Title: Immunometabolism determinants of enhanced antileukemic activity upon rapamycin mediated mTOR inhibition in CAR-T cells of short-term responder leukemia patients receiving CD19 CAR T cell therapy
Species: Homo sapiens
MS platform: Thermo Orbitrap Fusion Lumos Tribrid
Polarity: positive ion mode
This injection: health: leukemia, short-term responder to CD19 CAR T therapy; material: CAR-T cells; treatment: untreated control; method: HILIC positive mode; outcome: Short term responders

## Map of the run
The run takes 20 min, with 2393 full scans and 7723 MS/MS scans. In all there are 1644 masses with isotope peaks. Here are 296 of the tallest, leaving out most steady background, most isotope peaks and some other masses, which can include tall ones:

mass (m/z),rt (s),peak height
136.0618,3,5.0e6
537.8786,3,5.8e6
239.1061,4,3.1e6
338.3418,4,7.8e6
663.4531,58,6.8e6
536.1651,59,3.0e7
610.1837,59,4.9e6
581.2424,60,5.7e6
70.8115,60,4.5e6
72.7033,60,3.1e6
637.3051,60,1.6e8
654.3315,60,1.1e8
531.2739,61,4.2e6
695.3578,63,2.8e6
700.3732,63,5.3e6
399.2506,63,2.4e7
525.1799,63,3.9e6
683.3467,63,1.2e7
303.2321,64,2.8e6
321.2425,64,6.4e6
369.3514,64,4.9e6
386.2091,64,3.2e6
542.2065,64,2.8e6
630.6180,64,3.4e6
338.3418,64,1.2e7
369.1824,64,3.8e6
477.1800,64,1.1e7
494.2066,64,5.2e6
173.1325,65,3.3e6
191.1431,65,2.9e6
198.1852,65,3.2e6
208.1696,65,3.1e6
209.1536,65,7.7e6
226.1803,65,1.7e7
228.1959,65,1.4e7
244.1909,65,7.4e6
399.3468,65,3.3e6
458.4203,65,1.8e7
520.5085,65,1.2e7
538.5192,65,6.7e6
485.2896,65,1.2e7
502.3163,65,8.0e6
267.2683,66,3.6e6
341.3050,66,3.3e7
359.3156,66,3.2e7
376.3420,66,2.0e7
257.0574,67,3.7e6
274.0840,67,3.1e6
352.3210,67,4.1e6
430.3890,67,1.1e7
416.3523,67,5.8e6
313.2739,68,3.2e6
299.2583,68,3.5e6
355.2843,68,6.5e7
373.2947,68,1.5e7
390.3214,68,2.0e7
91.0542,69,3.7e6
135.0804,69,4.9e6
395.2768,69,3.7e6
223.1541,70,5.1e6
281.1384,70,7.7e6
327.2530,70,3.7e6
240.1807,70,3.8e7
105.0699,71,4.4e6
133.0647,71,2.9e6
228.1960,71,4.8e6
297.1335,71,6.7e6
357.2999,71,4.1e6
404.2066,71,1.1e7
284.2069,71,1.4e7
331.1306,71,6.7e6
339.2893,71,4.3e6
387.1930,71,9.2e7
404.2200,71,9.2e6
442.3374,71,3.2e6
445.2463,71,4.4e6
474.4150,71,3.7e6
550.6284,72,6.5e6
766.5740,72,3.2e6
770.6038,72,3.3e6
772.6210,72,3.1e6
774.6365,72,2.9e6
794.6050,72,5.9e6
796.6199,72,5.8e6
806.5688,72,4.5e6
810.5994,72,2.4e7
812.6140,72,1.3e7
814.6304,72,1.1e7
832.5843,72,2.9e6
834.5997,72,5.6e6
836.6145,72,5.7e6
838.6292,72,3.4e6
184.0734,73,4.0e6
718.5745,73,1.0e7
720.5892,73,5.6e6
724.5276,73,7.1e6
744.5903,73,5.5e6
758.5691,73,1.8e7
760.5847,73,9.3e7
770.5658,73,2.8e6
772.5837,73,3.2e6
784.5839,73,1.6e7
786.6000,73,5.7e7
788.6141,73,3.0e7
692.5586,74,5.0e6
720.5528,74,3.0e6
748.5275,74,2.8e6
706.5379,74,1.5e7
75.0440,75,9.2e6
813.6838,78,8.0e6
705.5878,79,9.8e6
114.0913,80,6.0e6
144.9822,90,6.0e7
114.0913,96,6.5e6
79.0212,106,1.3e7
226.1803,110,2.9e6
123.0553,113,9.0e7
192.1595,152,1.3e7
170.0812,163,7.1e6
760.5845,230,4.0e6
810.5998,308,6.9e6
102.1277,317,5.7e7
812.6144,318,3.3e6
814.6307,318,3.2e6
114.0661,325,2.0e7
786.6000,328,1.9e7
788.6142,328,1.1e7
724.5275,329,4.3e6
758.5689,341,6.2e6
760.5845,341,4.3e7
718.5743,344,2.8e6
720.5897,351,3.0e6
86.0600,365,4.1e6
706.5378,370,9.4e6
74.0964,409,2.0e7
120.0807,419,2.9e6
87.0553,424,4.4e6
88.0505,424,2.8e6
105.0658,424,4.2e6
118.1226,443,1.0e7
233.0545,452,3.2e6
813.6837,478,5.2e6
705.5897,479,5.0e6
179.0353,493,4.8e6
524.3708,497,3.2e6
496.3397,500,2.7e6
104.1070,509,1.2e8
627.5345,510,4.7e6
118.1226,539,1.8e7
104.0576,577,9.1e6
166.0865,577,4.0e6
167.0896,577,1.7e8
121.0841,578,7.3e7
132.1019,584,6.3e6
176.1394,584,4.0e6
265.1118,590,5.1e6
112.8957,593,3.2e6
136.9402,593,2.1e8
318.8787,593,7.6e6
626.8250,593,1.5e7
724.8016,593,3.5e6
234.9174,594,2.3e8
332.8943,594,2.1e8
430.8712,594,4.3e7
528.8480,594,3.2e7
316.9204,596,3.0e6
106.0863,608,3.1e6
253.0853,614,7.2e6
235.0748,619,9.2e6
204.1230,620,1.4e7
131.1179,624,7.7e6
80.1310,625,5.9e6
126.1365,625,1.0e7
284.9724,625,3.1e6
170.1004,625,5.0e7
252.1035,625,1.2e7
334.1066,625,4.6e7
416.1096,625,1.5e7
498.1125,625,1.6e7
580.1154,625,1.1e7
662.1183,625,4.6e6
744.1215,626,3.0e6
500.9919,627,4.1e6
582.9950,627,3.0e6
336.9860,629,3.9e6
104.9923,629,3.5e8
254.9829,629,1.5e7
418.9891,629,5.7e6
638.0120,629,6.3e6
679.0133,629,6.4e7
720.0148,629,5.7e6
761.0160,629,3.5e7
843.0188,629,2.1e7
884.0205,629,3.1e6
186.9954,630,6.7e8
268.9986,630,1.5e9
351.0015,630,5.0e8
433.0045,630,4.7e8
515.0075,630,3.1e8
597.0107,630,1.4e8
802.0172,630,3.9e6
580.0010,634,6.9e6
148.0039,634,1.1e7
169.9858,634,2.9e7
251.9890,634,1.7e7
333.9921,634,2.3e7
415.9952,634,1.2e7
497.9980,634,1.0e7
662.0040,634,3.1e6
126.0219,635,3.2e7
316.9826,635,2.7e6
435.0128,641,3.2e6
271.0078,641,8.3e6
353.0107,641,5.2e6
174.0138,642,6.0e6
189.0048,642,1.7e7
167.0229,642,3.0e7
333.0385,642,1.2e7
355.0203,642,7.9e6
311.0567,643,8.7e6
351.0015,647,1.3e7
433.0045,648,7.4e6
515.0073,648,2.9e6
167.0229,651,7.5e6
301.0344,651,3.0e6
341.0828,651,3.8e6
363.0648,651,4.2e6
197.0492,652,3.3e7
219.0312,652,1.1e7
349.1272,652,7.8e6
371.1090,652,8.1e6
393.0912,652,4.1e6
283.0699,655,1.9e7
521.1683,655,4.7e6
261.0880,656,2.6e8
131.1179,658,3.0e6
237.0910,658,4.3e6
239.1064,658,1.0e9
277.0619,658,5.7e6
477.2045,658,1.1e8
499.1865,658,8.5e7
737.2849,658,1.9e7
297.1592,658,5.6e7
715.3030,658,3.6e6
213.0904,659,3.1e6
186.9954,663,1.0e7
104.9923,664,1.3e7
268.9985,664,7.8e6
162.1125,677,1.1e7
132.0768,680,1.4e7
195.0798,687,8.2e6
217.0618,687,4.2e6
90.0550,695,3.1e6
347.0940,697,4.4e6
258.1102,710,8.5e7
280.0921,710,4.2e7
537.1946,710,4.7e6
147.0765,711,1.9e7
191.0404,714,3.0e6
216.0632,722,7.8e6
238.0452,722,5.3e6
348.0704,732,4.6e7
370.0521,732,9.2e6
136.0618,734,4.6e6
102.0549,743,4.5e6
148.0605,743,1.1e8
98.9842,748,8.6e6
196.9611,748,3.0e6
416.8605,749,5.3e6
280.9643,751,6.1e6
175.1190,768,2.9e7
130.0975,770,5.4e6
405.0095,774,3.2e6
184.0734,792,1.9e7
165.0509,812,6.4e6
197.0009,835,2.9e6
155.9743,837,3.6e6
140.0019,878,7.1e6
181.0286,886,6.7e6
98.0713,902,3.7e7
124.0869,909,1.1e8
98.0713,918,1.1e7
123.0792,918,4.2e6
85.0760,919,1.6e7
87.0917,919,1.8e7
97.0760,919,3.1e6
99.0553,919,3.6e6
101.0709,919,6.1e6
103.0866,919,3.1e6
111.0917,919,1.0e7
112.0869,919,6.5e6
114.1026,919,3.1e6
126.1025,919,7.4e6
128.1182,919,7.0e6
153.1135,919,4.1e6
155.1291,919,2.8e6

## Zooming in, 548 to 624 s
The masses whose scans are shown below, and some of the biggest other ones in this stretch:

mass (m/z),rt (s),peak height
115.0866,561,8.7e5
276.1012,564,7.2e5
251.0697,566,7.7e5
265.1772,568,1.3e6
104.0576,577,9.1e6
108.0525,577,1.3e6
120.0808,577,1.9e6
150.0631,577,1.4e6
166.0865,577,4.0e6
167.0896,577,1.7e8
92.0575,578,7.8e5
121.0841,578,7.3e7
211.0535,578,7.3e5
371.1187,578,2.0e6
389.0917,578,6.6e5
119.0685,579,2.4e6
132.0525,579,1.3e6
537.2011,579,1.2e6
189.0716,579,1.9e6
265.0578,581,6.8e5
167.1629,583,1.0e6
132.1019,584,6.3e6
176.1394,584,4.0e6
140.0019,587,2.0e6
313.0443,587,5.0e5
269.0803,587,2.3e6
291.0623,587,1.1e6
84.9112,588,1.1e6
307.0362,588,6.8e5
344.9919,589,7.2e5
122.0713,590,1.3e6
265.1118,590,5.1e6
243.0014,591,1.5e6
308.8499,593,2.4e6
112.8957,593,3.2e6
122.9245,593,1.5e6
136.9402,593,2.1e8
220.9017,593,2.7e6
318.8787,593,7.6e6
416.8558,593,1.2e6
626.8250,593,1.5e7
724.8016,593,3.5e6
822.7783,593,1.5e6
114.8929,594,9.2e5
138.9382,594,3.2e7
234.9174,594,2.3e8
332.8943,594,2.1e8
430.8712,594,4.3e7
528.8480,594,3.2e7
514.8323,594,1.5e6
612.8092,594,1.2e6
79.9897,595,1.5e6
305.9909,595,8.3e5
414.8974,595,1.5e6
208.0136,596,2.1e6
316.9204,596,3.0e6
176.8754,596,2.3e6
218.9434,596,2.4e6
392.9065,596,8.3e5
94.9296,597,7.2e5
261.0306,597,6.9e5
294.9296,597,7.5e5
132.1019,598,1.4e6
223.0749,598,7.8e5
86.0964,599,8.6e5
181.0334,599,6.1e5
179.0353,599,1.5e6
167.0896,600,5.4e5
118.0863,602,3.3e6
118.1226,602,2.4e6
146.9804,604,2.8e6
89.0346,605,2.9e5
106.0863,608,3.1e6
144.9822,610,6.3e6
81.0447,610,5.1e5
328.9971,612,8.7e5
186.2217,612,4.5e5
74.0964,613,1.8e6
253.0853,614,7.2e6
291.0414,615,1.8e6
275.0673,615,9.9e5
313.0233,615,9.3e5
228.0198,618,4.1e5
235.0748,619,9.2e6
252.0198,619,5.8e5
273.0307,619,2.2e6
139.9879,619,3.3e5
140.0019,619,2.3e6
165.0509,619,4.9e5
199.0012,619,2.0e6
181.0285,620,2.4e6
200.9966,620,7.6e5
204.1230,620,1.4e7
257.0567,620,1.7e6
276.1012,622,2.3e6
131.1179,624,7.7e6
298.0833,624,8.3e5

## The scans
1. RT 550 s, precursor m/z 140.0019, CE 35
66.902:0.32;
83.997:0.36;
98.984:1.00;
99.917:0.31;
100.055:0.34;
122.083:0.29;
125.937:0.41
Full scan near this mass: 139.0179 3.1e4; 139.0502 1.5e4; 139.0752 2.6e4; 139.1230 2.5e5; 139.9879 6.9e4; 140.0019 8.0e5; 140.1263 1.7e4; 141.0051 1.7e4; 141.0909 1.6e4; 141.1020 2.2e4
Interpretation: Reads as inorganic or metal-containing ion.

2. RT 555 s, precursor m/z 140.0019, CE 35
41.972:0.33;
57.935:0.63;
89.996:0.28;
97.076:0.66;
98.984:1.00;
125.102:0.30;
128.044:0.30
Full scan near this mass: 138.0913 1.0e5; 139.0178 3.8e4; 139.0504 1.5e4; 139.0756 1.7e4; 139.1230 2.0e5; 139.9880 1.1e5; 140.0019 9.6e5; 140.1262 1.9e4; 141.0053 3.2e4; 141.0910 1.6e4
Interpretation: Reads as inorganic or metal-containing ion. A better scan would help confirm this.

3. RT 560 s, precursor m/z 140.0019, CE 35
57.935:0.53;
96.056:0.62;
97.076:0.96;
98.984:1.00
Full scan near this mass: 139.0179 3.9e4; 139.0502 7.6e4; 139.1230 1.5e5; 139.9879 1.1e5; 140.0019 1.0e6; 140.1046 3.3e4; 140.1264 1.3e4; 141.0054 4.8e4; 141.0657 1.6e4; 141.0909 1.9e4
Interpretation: Reads as inorganic or metal-containing ion. A better scan would help confirm this.

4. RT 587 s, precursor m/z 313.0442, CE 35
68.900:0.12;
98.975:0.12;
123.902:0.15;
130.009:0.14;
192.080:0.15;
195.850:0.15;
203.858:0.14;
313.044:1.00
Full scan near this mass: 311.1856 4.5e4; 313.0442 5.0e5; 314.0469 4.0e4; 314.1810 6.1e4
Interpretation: Reads as inorganic or metal-containing ion.

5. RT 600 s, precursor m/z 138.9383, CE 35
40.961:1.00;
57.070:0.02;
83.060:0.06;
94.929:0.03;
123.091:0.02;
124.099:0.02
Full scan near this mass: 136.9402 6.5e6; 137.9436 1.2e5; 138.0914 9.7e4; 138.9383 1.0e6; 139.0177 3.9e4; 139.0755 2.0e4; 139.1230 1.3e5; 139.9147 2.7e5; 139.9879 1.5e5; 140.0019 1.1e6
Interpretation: Losses from the precursor: H3PO4 to 40.961. No formula scored well. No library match.

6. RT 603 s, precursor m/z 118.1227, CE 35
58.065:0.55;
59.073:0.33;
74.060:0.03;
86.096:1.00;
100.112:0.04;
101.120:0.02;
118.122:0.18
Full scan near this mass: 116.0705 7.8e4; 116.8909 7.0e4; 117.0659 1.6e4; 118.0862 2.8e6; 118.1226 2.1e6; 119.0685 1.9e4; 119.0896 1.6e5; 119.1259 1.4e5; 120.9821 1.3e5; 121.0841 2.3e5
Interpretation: The ion is C6H16NO+.
Candidates for C6H15NO [M+H]+, with the chance of each: N,N-diethylethanamine oxide, CC[N+]([O-])(CC)CC: 0.11; none of these: 0.89
Fragment ions: m/z 118.122 C6H16NO+ precursor; m/z 100.112 C6H14N+ (H2O lost); m/z 86.096 C5H12N+ (CH4O lost); m/z 58.065 C3H8N+ (C3H8O lost)

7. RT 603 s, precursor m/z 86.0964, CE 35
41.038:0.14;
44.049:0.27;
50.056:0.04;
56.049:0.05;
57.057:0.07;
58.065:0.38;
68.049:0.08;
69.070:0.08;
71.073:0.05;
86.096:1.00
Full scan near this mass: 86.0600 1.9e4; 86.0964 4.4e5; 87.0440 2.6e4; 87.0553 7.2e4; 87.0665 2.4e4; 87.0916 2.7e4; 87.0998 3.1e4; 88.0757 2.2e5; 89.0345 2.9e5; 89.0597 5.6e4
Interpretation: The ion is C5H12N+. Possibly formed in the source.
Fragment ions: m/z 86.096 C5H12N+ precursor; m/z 69.070 C5H9+ (NH3 lost); m/z 58.065 C3H8N+ (C2H4 lost); m/z 56.049 C3H6N+ (C2H6 lost); m/z 44.049 C2H6N+ (C3H6 lost); m/z 41.038 C3H5+ (C2H7N lost)

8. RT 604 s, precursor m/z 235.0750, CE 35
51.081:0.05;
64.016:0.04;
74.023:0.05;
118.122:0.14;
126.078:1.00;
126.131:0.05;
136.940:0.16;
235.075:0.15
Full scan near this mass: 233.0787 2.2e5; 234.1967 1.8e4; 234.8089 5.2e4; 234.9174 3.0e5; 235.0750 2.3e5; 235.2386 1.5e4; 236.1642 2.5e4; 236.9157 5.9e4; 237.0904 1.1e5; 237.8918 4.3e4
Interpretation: The ion is C8H15N2O4S+. Another ion of the same compound would help confirm this.
Fragment ions: m/z 235.075 C8H15N2O4S+ precursor; m/z 74.023 C2H4NO2+

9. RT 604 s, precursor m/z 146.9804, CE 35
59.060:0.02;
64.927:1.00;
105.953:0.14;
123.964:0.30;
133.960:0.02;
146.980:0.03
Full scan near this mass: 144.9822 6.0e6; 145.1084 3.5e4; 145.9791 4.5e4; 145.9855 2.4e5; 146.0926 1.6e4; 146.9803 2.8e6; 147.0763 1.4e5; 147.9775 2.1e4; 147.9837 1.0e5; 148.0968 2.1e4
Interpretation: Reads as inorganic or metal-containing ion.

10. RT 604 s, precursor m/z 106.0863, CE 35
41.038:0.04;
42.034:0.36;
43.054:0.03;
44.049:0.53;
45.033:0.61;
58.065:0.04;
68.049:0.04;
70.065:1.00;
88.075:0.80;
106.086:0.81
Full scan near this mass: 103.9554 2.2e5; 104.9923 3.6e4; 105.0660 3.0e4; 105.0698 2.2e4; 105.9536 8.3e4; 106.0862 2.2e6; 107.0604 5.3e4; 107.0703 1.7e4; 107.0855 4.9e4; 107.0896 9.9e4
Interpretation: [M+H]+ of Diethanolamine (C4H11NO2); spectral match. OCCNCCO A positional isomer or stereoisomer could give the same spectrum. Compound class: Organic nitrogen compounds > Organonitrogen compounds.
Fragment ions: m/z 106.086 C4H12NO2+ precursor; m/z 88.075 C4H10NO+ (H2O lost); m/z 70.065 C4H8N+ (2 H2O lost); m/z 45.033 C2H5O+ (C2H7NO lost); m/z 44.049 C2H6N+ (C2H6O2 lost); m/z 43.054 C3H7+ (CH5NO2 lost); m/z 42.034 C2H4N+; m/z 41.038 C3H5+

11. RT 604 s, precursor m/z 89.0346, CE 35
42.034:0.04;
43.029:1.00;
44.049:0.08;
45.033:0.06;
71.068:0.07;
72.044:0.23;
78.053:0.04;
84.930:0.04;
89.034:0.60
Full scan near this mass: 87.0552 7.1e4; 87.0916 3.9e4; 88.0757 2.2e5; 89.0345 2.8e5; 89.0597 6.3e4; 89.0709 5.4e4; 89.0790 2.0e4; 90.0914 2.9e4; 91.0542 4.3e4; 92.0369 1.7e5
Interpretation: Likely formula C2H4N2O2 ([M+H]+, ion C2H5N2O2+). Likely class: Carboxylic acids and derivatives.

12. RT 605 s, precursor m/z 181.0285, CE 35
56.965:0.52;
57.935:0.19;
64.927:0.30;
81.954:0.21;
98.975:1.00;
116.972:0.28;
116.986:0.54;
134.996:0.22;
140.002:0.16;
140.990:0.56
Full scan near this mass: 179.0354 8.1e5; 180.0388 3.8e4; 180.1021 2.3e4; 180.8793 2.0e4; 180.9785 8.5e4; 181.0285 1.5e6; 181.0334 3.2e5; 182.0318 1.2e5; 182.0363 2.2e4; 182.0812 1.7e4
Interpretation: Reads as inorganic or metal-containing ion.

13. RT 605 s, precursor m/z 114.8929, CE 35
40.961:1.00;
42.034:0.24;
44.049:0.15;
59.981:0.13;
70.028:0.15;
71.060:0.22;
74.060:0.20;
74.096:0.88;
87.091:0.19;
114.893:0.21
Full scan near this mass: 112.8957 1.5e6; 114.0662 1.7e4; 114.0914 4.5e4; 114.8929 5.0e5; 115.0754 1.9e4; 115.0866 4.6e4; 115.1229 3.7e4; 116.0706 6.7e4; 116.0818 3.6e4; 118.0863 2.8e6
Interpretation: No formula scored well. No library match.

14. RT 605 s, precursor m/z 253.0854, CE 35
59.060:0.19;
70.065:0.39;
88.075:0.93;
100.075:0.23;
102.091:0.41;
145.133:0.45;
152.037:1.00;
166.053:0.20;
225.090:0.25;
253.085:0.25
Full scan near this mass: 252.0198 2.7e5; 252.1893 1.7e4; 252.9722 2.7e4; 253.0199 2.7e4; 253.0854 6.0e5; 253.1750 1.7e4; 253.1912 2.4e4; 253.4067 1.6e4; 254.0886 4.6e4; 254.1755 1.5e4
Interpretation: Likely formula C8H16N2O5S ([M+H]+, ion C8H17N2O5S+). Likely class: Carboxylic acids and derivatives.
Candidates for C8H16N2O5S [M+H]+, with the chance of each: O=C1CN(CCO)CCN1CCS(=O)(=O)O (in silico): 0.09; O=C1CN(CCS(=O)(=O)O)CCN1CCO (in silico): 0.05; none of these: 0.86
Fragment ions: m/z 253.085 C8H17N2O5S+ precursor; m/z 225.090 C7H17N2O4S+ (CO lost); m/z 166.053 C5H12NO3S+ (C3H5NO2 lost); m/z 152.037 C4H10NO3S+; m/z 145.133 C7H17N2O+; m/z 102.091 C5H12NO+; m/z 100.075 C5H10NO+; m/z 88.075 C4H10NO+; m/z 70.065 C4H8N+; m/z 59.060 C2H7N2+

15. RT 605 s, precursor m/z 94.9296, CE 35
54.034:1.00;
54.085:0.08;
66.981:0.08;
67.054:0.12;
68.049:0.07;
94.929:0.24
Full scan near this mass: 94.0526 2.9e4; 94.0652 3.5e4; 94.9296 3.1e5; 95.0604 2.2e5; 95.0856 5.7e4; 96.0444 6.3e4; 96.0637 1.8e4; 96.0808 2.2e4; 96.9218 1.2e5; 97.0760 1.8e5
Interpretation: No formula scored well. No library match.

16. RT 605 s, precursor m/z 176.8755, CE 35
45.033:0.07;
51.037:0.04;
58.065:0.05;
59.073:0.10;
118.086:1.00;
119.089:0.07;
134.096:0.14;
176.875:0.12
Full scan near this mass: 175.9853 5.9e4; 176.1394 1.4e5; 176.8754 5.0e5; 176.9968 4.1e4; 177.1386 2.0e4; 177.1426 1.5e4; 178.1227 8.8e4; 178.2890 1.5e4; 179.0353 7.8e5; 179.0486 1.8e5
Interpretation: No formula scored well. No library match.

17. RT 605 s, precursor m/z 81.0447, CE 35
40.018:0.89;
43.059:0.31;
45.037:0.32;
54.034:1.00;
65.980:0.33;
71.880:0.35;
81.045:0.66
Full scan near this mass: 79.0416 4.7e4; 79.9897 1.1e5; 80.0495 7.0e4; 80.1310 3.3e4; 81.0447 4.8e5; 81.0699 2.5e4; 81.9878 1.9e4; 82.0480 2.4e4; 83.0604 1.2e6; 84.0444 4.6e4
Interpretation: The ion is C4H5N2+.
Fragment ions: m/z 81.045 C4H5N2+ precursor; m/z 54.034 C3H4N+ (HCN lost); m/z 40.018 C2H2N+ (C2H3N lost)

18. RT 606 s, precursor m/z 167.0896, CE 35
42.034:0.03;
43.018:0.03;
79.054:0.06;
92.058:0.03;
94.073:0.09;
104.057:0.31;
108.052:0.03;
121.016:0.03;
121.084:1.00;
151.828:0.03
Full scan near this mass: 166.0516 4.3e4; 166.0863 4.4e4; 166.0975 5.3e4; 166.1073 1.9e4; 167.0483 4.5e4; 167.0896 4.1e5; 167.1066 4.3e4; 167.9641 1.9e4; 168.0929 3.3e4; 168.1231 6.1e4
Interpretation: Losses from the precursor: CH2O2 to 121.084. By mass alone: 79.054 C6H7+. No formula scored well. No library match.

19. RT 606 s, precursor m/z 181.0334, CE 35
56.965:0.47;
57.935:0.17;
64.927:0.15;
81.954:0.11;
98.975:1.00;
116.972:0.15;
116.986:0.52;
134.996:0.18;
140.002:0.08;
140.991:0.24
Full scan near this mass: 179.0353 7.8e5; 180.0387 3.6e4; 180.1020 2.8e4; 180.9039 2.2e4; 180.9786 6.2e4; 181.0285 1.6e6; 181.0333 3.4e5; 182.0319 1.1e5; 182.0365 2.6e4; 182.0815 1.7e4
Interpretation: Reads as inorganic or metal-containing ion. The spectrum may be mixed.

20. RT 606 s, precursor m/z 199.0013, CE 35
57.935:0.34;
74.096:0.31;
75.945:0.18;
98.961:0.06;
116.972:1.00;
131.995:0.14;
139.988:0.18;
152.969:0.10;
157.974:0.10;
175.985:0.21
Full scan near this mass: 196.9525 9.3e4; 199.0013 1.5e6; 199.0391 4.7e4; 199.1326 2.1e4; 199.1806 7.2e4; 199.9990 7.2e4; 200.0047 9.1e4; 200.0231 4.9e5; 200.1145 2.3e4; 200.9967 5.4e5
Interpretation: Reads as inorganic or metal-containing ion.

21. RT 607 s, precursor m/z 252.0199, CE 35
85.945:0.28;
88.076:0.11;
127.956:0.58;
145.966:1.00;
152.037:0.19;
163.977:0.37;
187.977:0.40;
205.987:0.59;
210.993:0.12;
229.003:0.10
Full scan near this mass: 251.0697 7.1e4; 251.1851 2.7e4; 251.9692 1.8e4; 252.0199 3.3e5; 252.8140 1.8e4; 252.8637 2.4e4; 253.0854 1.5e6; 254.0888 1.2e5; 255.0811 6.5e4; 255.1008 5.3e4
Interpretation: Reads as inorganic or metal-containing ion.

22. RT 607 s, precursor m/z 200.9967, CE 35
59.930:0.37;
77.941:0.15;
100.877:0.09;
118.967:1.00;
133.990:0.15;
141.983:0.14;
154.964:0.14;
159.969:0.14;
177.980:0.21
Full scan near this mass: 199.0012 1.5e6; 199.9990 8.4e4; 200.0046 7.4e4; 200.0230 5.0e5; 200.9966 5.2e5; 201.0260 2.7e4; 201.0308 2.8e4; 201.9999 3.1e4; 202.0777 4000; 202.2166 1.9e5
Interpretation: Reads as inorganic or metal-containing ion.

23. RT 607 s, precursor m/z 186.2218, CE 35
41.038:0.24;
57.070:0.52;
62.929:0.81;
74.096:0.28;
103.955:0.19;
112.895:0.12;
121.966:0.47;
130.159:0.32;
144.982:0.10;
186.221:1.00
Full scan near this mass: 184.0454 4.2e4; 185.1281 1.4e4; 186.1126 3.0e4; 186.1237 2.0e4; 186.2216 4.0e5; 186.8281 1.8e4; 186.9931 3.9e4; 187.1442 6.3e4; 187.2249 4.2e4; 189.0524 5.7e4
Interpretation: The ion is C12H28N+. A better scan would help confirm this.

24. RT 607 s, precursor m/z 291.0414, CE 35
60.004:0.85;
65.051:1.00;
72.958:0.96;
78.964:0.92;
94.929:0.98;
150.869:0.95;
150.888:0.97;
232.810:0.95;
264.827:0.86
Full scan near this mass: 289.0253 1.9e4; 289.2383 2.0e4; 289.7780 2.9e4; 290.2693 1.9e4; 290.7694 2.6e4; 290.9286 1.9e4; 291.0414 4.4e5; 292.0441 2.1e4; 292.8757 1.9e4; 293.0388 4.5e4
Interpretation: Appears at about the same time as scan 14, and the two masses fit one molecule, C8H16N2O5S, as [M+H]+ there and [M+K]+ here. The ion is then C8H16KN2O5S+.

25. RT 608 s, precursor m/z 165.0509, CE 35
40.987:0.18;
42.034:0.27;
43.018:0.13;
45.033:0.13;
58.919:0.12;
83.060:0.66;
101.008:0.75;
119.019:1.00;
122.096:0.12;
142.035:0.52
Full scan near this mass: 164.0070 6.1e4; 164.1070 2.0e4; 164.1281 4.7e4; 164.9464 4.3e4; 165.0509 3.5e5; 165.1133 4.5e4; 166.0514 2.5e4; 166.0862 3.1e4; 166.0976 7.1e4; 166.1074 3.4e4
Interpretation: By mass alone: 45.033 C2H5O+, 43.018 C2H3O+. No formula scored well. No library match.

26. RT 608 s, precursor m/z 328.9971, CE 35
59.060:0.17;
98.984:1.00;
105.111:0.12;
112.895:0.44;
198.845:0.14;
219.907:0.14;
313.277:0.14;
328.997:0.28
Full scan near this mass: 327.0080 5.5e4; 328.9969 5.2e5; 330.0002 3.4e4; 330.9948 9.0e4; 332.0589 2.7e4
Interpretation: Reads as inorganic or metal-containing ion. A better scan would help confirm this.

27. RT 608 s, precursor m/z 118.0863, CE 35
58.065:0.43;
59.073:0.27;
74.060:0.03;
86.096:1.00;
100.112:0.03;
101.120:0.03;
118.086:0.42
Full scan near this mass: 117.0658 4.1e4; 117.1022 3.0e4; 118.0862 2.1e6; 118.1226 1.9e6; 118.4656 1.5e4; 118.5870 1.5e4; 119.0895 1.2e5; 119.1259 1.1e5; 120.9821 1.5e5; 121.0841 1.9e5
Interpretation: The ion is C5H12NO2+.

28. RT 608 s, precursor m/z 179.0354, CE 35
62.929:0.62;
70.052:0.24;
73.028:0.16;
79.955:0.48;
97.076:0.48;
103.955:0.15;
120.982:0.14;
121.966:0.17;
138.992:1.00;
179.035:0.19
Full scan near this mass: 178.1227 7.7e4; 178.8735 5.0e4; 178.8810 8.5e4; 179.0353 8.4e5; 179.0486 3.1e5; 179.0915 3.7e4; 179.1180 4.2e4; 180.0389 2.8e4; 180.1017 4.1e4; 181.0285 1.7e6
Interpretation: By mass alone: 73.028 C3H5O2+. No formula scored well. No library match.

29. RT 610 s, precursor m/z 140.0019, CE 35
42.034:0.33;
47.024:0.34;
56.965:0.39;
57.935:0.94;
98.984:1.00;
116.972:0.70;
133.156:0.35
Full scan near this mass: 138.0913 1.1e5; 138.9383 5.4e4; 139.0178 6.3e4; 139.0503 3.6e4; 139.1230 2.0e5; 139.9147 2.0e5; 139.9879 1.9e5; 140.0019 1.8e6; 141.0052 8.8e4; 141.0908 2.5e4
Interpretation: Reads as inorganic or metal-containing ion.

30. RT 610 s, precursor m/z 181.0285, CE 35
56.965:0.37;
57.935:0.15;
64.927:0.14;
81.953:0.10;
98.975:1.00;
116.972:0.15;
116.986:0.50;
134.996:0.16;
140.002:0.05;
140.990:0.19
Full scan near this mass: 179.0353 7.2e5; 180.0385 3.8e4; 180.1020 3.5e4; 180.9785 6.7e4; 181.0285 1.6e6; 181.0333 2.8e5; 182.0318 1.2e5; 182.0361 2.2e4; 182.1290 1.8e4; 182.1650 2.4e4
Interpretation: Reads as inorganic or metal-containing ion.

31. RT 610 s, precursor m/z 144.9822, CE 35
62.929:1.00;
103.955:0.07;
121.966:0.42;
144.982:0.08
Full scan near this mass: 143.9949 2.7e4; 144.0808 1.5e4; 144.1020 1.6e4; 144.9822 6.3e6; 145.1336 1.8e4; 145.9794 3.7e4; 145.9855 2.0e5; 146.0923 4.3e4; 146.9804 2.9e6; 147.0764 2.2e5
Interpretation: Reads as inorganic or metal-containing ion.

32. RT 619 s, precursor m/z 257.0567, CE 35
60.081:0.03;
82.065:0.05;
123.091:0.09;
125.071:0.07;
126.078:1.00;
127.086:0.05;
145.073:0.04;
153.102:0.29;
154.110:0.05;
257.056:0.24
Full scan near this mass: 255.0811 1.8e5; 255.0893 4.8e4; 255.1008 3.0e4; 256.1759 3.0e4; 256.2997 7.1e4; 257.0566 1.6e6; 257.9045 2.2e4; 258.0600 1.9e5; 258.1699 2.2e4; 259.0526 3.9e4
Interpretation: This mass peaks at the same time as that of scan 8, and together they fit one molecule, C8H14N2O4S, as [M+H]+ there and [M+Na]+ here. Going by this scan only: No formula scored well. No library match.

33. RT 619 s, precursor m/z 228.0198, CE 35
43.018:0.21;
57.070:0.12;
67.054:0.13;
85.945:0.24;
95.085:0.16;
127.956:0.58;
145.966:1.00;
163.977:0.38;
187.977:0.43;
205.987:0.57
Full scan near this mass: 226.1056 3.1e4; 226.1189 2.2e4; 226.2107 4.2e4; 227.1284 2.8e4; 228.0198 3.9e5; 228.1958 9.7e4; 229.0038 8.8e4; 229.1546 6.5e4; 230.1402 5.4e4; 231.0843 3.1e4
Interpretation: No formula scored well. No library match.

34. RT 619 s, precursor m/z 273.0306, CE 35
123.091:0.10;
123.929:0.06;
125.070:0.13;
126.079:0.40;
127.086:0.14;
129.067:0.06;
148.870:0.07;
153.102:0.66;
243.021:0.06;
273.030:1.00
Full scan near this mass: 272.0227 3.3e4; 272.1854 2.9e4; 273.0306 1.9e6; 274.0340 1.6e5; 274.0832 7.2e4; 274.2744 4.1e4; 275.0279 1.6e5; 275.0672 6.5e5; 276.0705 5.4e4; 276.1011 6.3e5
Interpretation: This mass peaks at the same time as that of scan 8, and the two masses fit one molecule, C8H14N2O4S, as [M+H]+ there and [M+K]+ here. From this scan alone: No formula scored well. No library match.

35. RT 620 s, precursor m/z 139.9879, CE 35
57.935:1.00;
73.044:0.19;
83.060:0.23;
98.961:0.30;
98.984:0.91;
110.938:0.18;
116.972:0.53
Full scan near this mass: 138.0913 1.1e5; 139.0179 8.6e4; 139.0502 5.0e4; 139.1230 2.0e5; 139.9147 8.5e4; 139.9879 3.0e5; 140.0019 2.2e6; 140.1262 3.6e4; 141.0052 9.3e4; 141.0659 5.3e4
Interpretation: Reads as inorganic or metal-containing ion. The spectrum may be mixed.

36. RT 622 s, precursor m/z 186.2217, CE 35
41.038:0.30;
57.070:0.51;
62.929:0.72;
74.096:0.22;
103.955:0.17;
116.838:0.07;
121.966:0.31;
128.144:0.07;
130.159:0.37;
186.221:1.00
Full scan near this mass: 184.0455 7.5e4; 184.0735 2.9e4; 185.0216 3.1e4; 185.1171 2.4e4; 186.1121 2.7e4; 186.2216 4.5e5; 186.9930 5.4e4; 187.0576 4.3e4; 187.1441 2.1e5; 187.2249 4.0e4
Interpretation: The ion is C12H28N+. Likely class: Organonitrogen compounds.
Fragment ions: m/z 186.221 C12H28N+ precursor; m/z 130.159 C8H20N+ (C4H8 lost); m/z 128.144 C8H18N+ (C4H10 lost); m/z 74.096 C4H12N+; m/z 57.070 C4H9+; m/z 41.038 C3H5+

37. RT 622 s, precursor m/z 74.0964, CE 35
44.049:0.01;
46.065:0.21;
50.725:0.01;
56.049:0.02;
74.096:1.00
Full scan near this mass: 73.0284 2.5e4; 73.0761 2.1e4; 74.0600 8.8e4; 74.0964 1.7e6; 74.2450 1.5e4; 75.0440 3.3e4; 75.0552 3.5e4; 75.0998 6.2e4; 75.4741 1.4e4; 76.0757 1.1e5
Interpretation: The ion is C4H12N+. Likely class: Organonitrogen compounds. Possibly formed in the source.
Fragment ions: m/z 74.096 C4H12N+ precursor; m/z 46.065 C2H8N+ (C2H4 lost); m/z 44.049 C2H6N+ (C2H6 lost)

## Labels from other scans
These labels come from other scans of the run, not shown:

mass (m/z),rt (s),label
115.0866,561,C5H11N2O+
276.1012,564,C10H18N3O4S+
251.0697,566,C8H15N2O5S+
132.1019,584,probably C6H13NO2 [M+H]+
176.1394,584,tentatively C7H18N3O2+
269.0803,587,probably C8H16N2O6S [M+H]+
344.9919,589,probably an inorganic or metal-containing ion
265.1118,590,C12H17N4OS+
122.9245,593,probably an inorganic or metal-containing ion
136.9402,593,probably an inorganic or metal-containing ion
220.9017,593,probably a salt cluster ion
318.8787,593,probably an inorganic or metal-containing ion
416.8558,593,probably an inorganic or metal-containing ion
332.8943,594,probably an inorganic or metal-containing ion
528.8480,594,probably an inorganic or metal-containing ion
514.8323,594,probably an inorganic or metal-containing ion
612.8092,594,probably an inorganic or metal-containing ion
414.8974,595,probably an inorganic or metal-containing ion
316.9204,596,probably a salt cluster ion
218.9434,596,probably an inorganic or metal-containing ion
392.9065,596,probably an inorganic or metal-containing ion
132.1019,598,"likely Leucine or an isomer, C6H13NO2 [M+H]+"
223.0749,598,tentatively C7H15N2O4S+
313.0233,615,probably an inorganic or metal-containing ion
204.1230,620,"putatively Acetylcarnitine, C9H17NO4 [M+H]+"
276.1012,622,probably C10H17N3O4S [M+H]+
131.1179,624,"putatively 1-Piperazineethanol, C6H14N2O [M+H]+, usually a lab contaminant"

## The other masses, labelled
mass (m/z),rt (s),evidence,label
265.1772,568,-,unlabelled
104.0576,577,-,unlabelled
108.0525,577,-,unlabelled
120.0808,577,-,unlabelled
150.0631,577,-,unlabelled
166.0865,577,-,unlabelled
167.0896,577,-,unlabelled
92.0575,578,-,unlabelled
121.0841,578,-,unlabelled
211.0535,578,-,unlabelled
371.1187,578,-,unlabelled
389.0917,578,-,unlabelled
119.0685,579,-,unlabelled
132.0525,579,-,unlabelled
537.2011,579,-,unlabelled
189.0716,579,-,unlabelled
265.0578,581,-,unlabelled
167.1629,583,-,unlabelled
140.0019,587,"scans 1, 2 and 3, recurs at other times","probably an inorganic or metal-containing ion (perhaps background, or a peak's tail)"
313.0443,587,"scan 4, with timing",probably [M+2Na-H]+ of the molecule that gives 269.0803 (C8H16N2O6S)
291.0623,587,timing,probably [M+Na]+ of the molecule that gives 269.0803 (C8H16N2O6S)
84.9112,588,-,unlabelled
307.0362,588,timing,probably [M+K]+ of the molecule that gives 269.0803 (C8H16N2O6S)
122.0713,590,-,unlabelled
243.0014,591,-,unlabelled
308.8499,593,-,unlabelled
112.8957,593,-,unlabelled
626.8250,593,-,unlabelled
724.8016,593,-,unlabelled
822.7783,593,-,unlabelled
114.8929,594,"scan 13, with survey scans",probably an isotope peak of 112.8957
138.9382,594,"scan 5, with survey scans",probably an isotope peak of 136.9402
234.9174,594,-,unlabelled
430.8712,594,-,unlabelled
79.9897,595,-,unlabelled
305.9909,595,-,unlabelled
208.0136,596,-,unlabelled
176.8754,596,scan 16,unlabelled
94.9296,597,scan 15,unlabelled
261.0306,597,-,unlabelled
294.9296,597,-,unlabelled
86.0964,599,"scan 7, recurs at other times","C5H12N+ (perhaps background, or a peak's tail)"
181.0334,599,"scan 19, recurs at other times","probably an inorganic or metal-containing ion (perhaps background, or a peak's tail)"
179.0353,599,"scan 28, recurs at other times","unlabelled (perhaps background, or a peak's tail)"
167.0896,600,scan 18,unlabelled
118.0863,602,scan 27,probably C5H12NO2+
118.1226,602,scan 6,C6H16NO+
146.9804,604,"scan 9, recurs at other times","probably an inorganic or metal-containing ion (perhaps background, or a peak's tail)"
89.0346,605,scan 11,probably C2H4N2O2 [M+H]+
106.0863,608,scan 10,"putatively Diethanolamine, C4H11NO2 [M+H]+, usually a lab contaminant"
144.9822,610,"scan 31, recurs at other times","probably an inorganic or metal-containing ion (perhaps background, or a peak's tail)"
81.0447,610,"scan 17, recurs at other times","C4H5N2+ (perhaps background, or a peak's tail)"
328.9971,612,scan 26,probably an inorganic or metal-containing ion
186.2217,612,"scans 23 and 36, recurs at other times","probably C12H28N+ (perhaps background, or a peak's tail)"
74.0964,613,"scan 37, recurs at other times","C4H12N+ (perhaps background, or a peak's tail)"
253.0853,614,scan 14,probably C8H16N2O5S [M+H]+
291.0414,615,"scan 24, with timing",probably [M+K]+ of the molecule that gives 253.0853 (C8H16N2O5S)
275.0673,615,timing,probably [M+Na]+ of the molecule that gives 253.0853 (C8H16N2O5S)
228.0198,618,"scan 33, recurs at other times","unlabelled (perhaps background, or a peak's tail)"
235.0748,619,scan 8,"probably C8H15N2O4S+, which with 257.0567 and 273.0307 fits [M+H]+ of C8H14N2O4S"
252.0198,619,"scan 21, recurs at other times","probably an inorganic or metal-containing ion (perhaps background, or a peak's tail)"
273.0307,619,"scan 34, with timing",probably [M+K]+ of the molecule that gives 235.0748 (C8H14N2O4S)
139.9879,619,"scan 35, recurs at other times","probably an inorganic or metal-containing ion (perhaps background, or a peak's tail)"
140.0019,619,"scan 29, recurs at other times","probably an inorganic or metal-containing ion (perhaps background, or a peak's tail)"
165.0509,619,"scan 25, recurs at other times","unlabelled (perhaps background, or a peak's tail)"
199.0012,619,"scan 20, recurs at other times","probably an inorganic or metal-containing ion (perhaps background, or a peak's tail)"
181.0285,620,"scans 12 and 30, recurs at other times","probably an inorganic or metal-containing ion (perhaps background, or a peak's tail)"
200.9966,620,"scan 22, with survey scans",probably an isotope peak of 199.0012
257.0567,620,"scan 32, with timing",probably [M+Na]+ of the molecule that gives 235.0748 (C8H14N2O4S)
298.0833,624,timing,probably [M+Na]+ of the molecule that gives 276.1012 (C10H17N3O4S)

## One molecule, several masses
- At 587 s, 4 masses probably come from one molecule, C8H16N2O6S: 269.0803 [M+H]+, 291.0623 [M+Na]+, 307.0362 [M+K]+ and 313.0443 [M+2Na-H]+.
- At 614 s, 3 masses probably come from one molecule, C8H16N2O5S: 253.0853 [M+H]+, 275.0673 [M+Na]+ and 291.0414 [M+K]+.
- At 619 s, 3 masses probably come from one molecule, C8H14N2O4S: 235.0748 [M+H]+, 257.0567 [M+Na]+ and 273.0307 [M+K]+.
- At 622 s, 2 masses probably come from one molecule, C10H17N3O4S: 276.1012 [M+H]+ and 298.0833 [M+Na]+.